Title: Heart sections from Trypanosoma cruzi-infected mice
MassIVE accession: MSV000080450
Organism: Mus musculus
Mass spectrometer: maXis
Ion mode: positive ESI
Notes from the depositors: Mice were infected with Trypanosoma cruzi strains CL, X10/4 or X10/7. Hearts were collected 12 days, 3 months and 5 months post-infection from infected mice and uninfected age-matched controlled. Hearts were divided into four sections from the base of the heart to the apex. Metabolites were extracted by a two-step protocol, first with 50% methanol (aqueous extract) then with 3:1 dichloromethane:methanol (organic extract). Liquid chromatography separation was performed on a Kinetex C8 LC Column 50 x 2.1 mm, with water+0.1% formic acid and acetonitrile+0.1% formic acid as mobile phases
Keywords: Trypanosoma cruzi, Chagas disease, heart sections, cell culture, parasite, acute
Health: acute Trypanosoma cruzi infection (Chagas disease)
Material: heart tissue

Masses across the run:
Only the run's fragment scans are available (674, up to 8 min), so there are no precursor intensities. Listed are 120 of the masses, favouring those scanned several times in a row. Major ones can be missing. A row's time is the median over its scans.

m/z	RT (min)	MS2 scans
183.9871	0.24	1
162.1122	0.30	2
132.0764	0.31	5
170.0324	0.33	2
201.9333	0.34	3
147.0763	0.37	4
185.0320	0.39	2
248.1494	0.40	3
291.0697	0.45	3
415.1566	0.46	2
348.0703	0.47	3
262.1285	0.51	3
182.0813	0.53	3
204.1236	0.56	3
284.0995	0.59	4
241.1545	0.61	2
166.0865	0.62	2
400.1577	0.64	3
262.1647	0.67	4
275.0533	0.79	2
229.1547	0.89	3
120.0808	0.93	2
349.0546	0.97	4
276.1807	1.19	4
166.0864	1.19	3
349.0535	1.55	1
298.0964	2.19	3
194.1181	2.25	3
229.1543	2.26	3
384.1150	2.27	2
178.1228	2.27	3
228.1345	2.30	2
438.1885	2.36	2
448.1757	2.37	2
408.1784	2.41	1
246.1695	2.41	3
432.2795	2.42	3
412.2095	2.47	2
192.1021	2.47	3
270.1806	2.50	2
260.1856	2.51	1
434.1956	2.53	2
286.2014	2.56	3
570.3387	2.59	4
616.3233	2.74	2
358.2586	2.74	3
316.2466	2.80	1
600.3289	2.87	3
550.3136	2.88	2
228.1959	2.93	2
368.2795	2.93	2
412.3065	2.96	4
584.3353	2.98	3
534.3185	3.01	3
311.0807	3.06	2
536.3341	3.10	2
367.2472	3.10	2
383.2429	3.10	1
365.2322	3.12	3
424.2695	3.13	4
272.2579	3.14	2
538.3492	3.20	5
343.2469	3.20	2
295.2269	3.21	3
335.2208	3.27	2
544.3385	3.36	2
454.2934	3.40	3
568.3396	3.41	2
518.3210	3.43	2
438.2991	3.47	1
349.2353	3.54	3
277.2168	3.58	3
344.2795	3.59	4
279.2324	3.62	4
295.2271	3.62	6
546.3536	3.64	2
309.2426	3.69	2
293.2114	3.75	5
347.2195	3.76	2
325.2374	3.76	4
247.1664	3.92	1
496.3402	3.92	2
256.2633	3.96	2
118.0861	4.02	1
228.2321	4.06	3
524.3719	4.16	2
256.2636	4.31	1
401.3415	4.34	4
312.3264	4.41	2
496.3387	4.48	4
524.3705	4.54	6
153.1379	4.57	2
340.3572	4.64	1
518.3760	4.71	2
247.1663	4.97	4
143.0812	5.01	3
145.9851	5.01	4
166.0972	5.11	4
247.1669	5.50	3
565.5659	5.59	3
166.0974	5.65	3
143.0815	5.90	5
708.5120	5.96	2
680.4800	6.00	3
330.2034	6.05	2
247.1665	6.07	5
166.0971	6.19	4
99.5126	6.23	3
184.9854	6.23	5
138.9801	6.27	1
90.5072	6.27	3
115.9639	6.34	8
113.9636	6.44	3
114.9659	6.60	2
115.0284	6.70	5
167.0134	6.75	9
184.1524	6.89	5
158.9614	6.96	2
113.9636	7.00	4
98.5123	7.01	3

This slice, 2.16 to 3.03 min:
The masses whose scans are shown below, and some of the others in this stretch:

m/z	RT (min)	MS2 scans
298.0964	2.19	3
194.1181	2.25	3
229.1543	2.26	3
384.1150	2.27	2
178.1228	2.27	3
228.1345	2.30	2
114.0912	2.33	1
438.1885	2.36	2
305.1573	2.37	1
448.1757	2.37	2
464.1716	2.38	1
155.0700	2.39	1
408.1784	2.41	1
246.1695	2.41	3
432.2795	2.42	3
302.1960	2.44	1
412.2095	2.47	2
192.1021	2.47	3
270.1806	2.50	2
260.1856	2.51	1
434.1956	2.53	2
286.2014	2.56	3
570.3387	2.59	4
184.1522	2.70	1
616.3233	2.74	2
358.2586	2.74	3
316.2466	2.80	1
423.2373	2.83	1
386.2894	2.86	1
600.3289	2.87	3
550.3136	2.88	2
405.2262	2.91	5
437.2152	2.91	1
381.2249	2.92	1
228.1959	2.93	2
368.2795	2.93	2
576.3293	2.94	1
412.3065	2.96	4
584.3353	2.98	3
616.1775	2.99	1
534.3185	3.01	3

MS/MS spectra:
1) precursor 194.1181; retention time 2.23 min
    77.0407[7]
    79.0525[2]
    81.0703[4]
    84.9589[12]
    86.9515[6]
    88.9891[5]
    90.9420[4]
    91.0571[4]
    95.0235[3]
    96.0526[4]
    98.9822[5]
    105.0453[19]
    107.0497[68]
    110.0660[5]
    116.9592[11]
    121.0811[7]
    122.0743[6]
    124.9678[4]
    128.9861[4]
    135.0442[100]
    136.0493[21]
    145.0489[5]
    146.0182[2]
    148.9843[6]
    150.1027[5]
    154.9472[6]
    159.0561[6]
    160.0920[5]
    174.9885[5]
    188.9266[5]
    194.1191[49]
Ion formula C11H16NO2+; adduct and structure open. A better scan would help confirm this.
Peak assignments: 81.0703 = C6H9+ | 107.0497 = C7H7O+ (C4H9NO lost) | 135.0442 = C8H7O2+ (C3H9N lost) | 194.1191 = C11H16NO2+ precursor

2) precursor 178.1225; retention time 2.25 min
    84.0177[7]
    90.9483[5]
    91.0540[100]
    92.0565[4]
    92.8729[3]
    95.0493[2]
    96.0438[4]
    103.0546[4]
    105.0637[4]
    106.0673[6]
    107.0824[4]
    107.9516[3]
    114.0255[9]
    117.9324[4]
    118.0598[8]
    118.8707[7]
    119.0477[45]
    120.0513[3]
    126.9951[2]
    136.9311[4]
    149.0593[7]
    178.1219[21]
Ion formula C11H16NO+; adduct and structure open. A better scan would help confirm this.
Peak assignments: 91.0540 = C7H7+ (C4H9NO lost) | 103.0546 = C8H7+ (C3H9NO lost) | 119.0477 = C8H7O+ (C3H9N lost) | 178.1219 = C11H16NO+ precursor

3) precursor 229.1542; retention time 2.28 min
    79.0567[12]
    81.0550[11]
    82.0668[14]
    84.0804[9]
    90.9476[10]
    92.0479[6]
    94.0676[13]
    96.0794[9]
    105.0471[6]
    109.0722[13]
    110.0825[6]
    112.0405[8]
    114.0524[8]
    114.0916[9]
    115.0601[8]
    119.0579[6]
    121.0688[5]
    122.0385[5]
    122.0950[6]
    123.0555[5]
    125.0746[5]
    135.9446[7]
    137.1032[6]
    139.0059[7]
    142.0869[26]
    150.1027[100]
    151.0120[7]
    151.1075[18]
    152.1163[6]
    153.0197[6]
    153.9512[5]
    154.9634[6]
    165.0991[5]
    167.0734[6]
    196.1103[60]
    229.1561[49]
C11H21N2O3+; most likely C11H20N2O3 as [M+H]+. No structure assigned. Likely class: Carboxylic acids and derivatives. A better scan would help confirm this.
Possible structures for C11H20N2O3 [M+H]+ (probability): Leucylproline, CC(C)CC(N)C(=O)N1CCCC1C(=O)O 0.12 | H-Ile-Pro-OH, CCC(C)C(N)C(=O)N1CCCC1C(=O)O 0.04 | not listed 0.84
Peak assignments: 82.0668 = C5H8N+ | 84.0804 = C5H10N+ | 92.0479 = C6H6N+ | 96.0794 = C6H10N+ | 112.0405 = C5H6NO2+ | 114.0916 = C6H12NO+ | 122.0950 = C8H12N+ | 123.0555 = C6H7N2O+ | 142.0869 = C7H12NO2+ (C4H9NO lost) | 229.1561 = C11H21N2O3+ precursor

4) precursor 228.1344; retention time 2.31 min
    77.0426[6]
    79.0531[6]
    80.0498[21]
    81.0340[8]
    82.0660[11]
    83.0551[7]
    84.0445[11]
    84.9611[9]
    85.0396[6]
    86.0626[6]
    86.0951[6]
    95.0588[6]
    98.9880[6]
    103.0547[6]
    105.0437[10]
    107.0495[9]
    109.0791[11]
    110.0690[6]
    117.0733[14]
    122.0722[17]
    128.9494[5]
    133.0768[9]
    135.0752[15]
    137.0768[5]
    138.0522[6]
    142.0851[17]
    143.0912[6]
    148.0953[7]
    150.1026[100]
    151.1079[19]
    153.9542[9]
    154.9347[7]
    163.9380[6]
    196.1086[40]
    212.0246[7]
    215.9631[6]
Ion formula probably C10H18N3O3+. A better scan would help confirm this.
Peak assignments: 79.0531 = C6H7+ | 80.0498 = C5H6N+ | 81.0340 = C5H5O+ | 82.0660 = C5H8N+ | 84.0445 = C4H6NO+ | 85.0396 = C3H5N2O+ | 86.0951 = C5H12N+ | 95.0588 = C5H7N2+ | 103.0547 = C8H7+ | 105.0437 = C6H5N2+ | 107.0495 = C7H7O+ | 122.0722 = C6H8N3+ | 133.0768 = C8H9N2+ | 135.0752 = C4H11N2O3+ (C6H7N lost) | 142.0851 = C7H12NO2+ (C3H6N2O lost) | 148.0953 = C6H14NO3+ (C4H4N2 lost) | 150.1026 = C8H12N3+ (C2H6O3 lost) | 196.1086 = C9H14N3O2+ (CH4O lost)

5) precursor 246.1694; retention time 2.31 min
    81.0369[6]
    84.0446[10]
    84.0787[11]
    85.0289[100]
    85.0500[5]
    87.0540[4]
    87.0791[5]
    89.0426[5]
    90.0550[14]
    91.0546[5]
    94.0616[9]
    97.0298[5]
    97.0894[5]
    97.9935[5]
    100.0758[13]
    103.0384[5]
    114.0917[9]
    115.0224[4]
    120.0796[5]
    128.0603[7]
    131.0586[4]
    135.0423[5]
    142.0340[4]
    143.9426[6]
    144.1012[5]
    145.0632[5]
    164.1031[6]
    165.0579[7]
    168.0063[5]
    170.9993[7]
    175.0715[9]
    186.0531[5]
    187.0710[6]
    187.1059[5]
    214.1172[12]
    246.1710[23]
Ion formula probably C12H24NO4+.
Peak assignments: 84.0446 = C4H6NO+ | 85.0289 = C4H5O2+ | 87.0791 = C5H11O+ | 90.0550 = C3H8NO2+ | 91.0546 = C7H7+ | 97.0298 = C5H5O2+ | 100.0758 = C5H10NO+ | 103.0384 = C4H7O3+ | 114.0917 = C6H12NO+ | 120.0796 = C8H10N+ | 135.0423 = C8H7O2+ | 144.1012 = C7H14NO2+ | 246.1710 = C12H24NO4+ precursor

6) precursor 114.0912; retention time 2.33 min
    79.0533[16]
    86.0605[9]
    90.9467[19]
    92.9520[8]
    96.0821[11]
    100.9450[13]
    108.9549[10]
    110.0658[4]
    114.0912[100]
Ion formula C6H12NO+; adduct and structure open. A better scan would help confirm this.

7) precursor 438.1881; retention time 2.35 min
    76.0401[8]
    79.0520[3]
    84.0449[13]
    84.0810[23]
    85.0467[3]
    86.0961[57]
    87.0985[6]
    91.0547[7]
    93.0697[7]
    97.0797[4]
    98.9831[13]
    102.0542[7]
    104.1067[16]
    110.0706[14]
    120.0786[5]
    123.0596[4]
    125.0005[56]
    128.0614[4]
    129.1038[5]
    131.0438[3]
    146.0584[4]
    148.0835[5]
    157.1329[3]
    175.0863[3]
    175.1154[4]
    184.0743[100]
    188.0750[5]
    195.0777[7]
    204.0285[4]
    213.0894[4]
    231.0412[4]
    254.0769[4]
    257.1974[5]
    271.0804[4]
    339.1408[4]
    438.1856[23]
Tentatively the lipid LPC 10:3;O2 (C18H32NO9P, [M+H]+).
Peak assignments: 76.0401 = C2H6NO2+ | 84.0449 = C4H6NO+ | 84.0810 = C5H10N+ | 86.0961 = C5H12N+ | 91.0547 = C7H7+ | 93.0697 = C7H9+ | 98.9831 = H4O4P+ | 102.0542 = C4H8NO2+ | 104.1067 = C5H14NO+ | 125.0005 = C2H6O4P+ | 195.0777 = C7H16O4P+ | 254.0769 = C8H17NO6P+ | 438.1856 = C18H33NO9P+ precursor

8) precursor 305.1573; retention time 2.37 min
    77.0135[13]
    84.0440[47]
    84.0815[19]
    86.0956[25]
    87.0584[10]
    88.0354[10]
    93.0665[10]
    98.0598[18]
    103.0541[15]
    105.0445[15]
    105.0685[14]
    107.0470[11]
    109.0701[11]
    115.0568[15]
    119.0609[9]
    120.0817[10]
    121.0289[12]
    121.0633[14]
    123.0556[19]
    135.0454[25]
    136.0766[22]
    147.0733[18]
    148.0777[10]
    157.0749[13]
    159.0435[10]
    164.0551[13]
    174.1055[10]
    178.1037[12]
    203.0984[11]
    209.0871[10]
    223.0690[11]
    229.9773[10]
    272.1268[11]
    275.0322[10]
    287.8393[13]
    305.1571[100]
Fragments with one fitting formula: 86.0956 C5H12N+, 84.0815 C5H10N+.

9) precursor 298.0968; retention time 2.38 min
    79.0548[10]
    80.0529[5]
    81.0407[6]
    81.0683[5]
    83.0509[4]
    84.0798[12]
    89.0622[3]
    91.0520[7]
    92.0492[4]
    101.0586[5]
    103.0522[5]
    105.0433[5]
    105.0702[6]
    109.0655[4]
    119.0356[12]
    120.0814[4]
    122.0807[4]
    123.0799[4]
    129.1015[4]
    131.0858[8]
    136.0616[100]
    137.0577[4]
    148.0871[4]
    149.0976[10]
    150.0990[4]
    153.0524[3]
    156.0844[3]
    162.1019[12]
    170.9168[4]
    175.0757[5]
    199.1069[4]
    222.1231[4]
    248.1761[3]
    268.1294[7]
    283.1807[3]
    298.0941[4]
C11H16N5O3S+; most likely C11H15N5O3S as [M+H]+. No structure assigned.
Peak assignments: 79.0548 = C6H7+ | 81.0683 = C6H9+ | 83.0509 = C5H7O+ | 84.0798 = C5H10N+ | 91.0520 = C2H7N2O2+ | 92.0492 = C6H6N+ | 101.0586 = C5H9O2+ | 105.0433 = C6H5N2+ | 105.0702 = C8H9+ | 119.0356 = C5H3N4+ | 120.0814 = C8H10N+ | 129.1015 = C6H13N2O+ | 136.0616 = C5H6N5+ | 148.0871 = C8H10N3+ | 162.1019 = C9H12N3+ | 199.1069 = C9H15N2O3+ (C2HN3S lost) | 222.1231 = C11H16N3O2+ (N2OS lost) | 298.0941 = C11H16N5O3S+ precursor

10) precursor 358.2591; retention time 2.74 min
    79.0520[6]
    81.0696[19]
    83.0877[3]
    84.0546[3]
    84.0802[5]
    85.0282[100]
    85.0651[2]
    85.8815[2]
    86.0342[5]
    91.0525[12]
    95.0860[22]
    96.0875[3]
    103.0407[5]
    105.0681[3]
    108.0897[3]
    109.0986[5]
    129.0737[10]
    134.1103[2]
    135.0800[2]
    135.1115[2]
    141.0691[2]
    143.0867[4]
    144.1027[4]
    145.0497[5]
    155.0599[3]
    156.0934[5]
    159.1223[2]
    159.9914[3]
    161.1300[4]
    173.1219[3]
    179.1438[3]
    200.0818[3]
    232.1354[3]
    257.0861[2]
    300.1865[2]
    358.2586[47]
Lipid: CAR 12:1;O (C19H35NO5, [M+H]+).
Peak assignments: 81.0696 = C6H9+ | 84.0802 = C5H10N+ | 85.0282 = C4H5O2+ | 91.0525 = C7H7+ | 95.0860 = C7H11+ | 144.1027 = C7H14NO2+ | 145.0497 = C6H9O4+ | 358.2586 = C19H36NO5+ precursor

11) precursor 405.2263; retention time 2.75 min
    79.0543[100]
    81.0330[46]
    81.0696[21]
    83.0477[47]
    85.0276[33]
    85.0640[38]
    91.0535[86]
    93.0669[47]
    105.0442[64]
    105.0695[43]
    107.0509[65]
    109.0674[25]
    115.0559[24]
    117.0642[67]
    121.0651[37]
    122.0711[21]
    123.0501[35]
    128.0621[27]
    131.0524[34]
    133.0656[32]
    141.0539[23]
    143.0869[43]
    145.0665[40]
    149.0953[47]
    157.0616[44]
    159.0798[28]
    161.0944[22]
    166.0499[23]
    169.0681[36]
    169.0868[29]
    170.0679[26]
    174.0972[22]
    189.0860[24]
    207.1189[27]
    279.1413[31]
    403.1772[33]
Ion formula C23H33O6+; adduct and structure open.
Peak assignments: 79.0543 = C6H7+ | 81.0330 = C5H5O+ | 81.0696 = C6H9+ | 83.0477 = C5H7O+ | 85.0276 = C4H5O2+ | 85.0640 = C5H9O+ | 91.0535 = C7H7+ | 105.0695 = C8H9+ | 107.0509 = C7H7O+ | 115.0559 = C9H7+ | 121.0651 = C8H9O+ | 133.0656 = C9H9O+ | 141.0539 = C7H9O3+ | 143.0869 = C11H11+ | 145.0665 = C10H9O+ | 149.0953 = C10H13O+ | 159.0798 = C11H11O+ | 161.0944 = C11H13O+ | 169.0868 = C9H13O3+ | 207.1189 = C16H15+

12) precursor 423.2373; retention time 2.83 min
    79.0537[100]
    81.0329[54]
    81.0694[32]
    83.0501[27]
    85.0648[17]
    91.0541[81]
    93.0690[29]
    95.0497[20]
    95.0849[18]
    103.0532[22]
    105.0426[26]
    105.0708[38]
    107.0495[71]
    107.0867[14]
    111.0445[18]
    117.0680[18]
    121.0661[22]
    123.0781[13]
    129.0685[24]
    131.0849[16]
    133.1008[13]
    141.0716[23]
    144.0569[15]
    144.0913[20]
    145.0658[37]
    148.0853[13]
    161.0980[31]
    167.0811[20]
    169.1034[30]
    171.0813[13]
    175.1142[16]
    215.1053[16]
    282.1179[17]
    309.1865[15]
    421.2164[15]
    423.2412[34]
Ion formula probably C23H35O7+.
Peak assignments: 79.0537 = C6H7+ | 81.0329 = C5H5O+ | 81.0694 = C6H9+ | 83.0501 = C5H7O+ | 85.0648 = C5H9O+ | 91.0541 = C7H7+ | 93.0690 = C7H9+ | 95.0497 = C6H7O+ | 95.0849 = C7H11+ | 103.0532 = C8H7+ | 105.0708 = C8H9+ | 107.0495 = C7H7O+ | 107.0867 = C8H11+ | 111.0445 = C6H7O2+ | 117.0680 = C9H9+ | 121.0661 = C8H9O+ | 129.0685 = C10H9+ | 131.0849 = C10H11+ | 133.1008 = C10H13+ | 141.0716 = C11H9+ | 145.0658 = C10H9O+ | 171.0813 = C12H11O+ | 215.1053 = C14H15O2+ | 309.1865 = C21H25O2+ | 423.2412 = C23H35O7+ precursor

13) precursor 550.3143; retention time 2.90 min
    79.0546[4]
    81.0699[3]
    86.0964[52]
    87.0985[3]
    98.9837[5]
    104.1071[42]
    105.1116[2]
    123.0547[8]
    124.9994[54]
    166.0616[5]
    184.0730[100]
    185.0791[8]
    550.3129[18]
Ion formula C26H49NO9P+; adduct and structure open. Likely class: Glycerophospholipids.
Peak assignments: 86.0964 = C5H12N+ | 98.9837 = H4O4P+ | 104.1071 = C5H14NO+ | 124.9994 = C2H6O4P+ | 166.0616 = C5H13NO3P+ | 184.0730 = C5H15NO4P+ | 550.3129 = C26H49NO9P+ precursor

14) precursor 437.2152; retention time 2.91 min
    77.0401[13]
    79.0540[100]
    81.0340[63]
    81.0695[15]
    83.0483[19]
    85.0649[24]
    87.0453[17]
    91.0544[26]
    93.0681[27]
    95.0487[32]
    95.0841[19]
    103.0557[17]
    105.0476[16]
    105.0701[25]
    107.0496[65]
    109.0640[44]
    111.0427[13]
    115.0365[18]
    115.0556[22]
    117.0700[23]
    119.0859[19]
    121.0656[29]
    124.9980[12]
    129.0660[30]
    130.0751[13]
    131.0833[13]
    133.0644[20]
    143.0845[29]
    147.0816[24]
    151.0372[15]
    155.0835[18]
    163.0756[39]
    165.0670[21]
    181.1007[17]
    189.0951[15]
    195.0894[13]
Ion formula probably C23H33O8+. A better scan would help confirm this.
Peak assignments: 77.0401 = C6H5+ | 79.0540 = C6H7+ | 81.0340 = C5H5O+ | 81.0695 = C6H9+ | 83.0483 = C5H7O+ | 85.0649 = C5H9O+ | 87.0453 = C4H7O2+ | 91.0544 = C7H7+ | 93.0681 = C7H9+ | 95.0487 = C6H7O+ | 95.0841 = C7H11+ | 103.0557 = C8H7+ | 105.0701 = C8H9+ | 107.0496 = C7H7O+ | 109.0640 = C7H9O+ | 111.0427 = C6H7O2+ | 115.0556 = C9H7+ | 117.0700 = C9H9+ | 119.0859 = C9H11+ | 121.0656 = C8H9O+ | 133.0644 = C9H9O+ | 143.0845 = C11H11+ | 147.0816 = C10H11O+ | 151.0372 = C8H7O3+ | 155.0835 = C12H11+ | 163.0756 = C10H11O2+ | 181.1007 = C14H13+

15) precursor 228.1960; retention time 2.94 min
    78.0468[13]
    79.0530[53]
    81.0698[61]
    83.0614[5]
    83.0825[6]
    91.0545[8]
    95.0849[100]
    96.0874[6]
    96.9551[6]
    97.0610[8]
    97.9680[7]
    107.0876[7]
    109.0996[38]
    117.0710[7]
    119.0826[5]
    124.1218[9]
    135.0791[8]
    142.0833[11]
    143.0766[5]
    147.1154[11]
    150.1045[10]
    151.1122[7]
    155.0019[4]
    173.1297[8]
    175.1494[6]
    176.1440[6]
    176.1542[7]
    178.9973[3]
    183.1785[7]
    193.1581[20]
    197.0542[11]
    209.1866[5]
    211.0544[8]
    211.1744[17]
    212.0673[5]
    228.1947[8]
Ion formula C13H26NO2+; adduct and structure open.
Peak assignments: 79.0530 = C6H7+ | 81.0698 = C6H9+ | 91.0545 = C7H7+ | 95.0849 = C7H11+ | 109.0996 = C8H13+ | 117.0710 = C9H9+ | 147.1154 = C11H15+ | 151.1122 = C10H15O+ | 175.1494 = C13H19+ (2 H2O + NH3 lost) | 176.1440 = C12H18N+ | 193.1581 = C13H21O+ (H2O + NH3 lost) | 228.1947 = C13H26NO2+ precursor

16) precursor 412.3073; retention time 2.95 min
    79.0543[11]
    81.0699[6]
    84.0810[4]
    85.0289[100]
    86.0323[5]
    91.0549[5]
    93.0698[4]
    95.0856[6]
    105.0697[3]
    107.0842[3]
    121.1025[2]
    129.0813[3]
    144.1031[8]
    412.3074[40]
Fragments are those of a acylcarnitine. Mass fits CAR 16:2;O, C23H41NO5, as [M+H]+.
Peak assignments: 79.0543 = C6H7+ | 81.0699 = C6H9+ | 84.0810 = C5H10N+ | 85.0289 = C4H5O2+ | 91.0549 = C7H7+ | 93.0698 = C7H9+ | 95.0856 = C7H11+ | 144.1031 = C7H14NO2+ | 412.3074 = C23H42NO5+ precursor

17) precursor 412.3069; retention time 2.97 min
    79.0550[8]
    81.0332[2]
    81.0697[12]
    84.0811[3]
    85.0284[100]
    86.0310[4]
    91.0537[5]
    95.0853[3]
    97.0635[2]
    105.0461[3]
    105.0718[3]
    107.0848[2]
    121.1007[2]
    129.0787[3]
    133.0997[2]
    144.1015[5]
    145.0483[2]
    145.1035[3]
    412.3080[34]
Fragments are those of a acylcarnitine. Mass fits CAR 16:2;O, C23H41NO5, as [M+H]+.
Peak assignments: 79.0550 = C6H7+ | 81.0697 = C6H9+ | 85.0284 = C4H5O2+ | 91.0537 = C7H7+ | 144.1015 = C7H14NO2+ | 412.3080 = C23H42NO5+ precursor

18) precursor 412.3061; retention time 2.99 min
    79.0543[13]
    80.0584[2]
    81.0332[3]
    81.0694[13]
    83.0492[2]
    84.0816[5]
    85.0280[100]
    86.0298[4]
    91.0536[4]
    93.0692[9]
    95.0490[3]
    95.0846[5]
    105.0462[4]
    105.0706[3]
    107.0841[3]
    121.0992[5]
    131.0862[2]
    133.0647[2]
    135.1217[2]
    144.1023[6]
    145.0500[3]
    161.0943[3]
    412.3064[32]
Lipid: CAR 16:2;O (C23H41NO5, [M+H]+).
Peak assignments: 79.0543 = C6H7+ | 81.0694 = C6H9+ | 84.0816 = C5H10N+ | 85.0280 = C4H5O2+ | 93.0692 = C7H9+ | 95.0846 = C7H11+ | 121.0992 = C9H13+ | 144.1023 = C7H14NO2+ | 412.3064 = C23H42NO5+ precursor

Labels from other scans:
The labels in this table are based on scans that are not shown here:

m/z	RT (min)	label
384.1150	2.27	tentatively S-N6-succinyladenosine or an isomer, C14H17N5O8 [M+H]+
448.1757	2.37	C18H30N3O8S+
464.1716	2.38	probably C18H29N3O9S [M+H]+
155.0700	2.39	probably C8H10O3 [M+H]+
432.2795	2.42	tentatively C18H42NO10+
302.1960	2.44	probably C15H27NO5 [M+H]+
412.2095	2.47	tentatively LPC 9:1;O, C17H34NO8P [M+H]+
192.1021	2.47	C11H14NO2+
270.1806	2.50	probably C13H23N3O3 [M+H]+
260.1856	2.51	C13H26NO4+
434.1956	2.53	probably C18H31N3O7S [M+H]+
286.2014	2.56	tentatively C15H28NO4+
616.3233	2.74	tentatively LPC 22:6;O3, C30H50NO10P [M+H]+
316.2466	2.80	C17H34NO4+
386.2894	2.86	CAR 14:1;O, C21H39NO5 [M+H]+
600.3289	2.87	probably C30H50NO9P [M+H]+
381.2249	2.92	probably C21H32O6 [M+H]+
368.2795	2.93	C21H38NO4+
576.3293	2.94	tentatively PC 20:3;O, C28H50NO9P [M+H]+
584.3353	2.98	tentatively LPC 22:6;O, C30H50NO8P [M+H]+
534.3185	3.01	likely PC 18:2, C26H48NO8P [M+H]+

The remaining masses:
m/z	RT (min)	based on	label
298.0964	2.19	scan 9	probably C11H15N5O3S [M+H]+
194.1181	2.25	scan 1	probably C11H16NO2+
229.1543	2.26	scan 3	probably C11H20N2O3 [M+H]+
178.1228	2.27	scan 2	probably C11H16NO+
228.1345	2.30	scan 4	tentatively C10H18N3O3+
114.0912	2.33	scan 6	probably C6H12NO+
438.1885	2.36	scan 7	tentatively LPC 10:3;O2, C18H32NO9P [M+H]+
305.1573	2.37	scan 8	unassigned
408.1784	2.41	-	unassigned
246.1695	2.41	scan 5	tentatively C12H24NO4+
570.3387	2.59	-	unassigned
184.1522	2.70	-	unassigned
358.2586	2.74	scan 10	CAR 12:1;O, C19H35NO5 [M+H]+
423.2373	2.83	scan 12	tentatively C23H35O7+
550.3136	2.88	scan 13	C26H49NO9P+
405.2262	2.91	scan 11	C23H33O6+
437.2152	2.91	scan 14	tentatively C23H33O8+
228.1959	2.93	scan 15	C13H26NO2+
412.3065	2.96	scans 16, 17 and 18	CAR 16:2;O, C23H41NO5 [M+H]+
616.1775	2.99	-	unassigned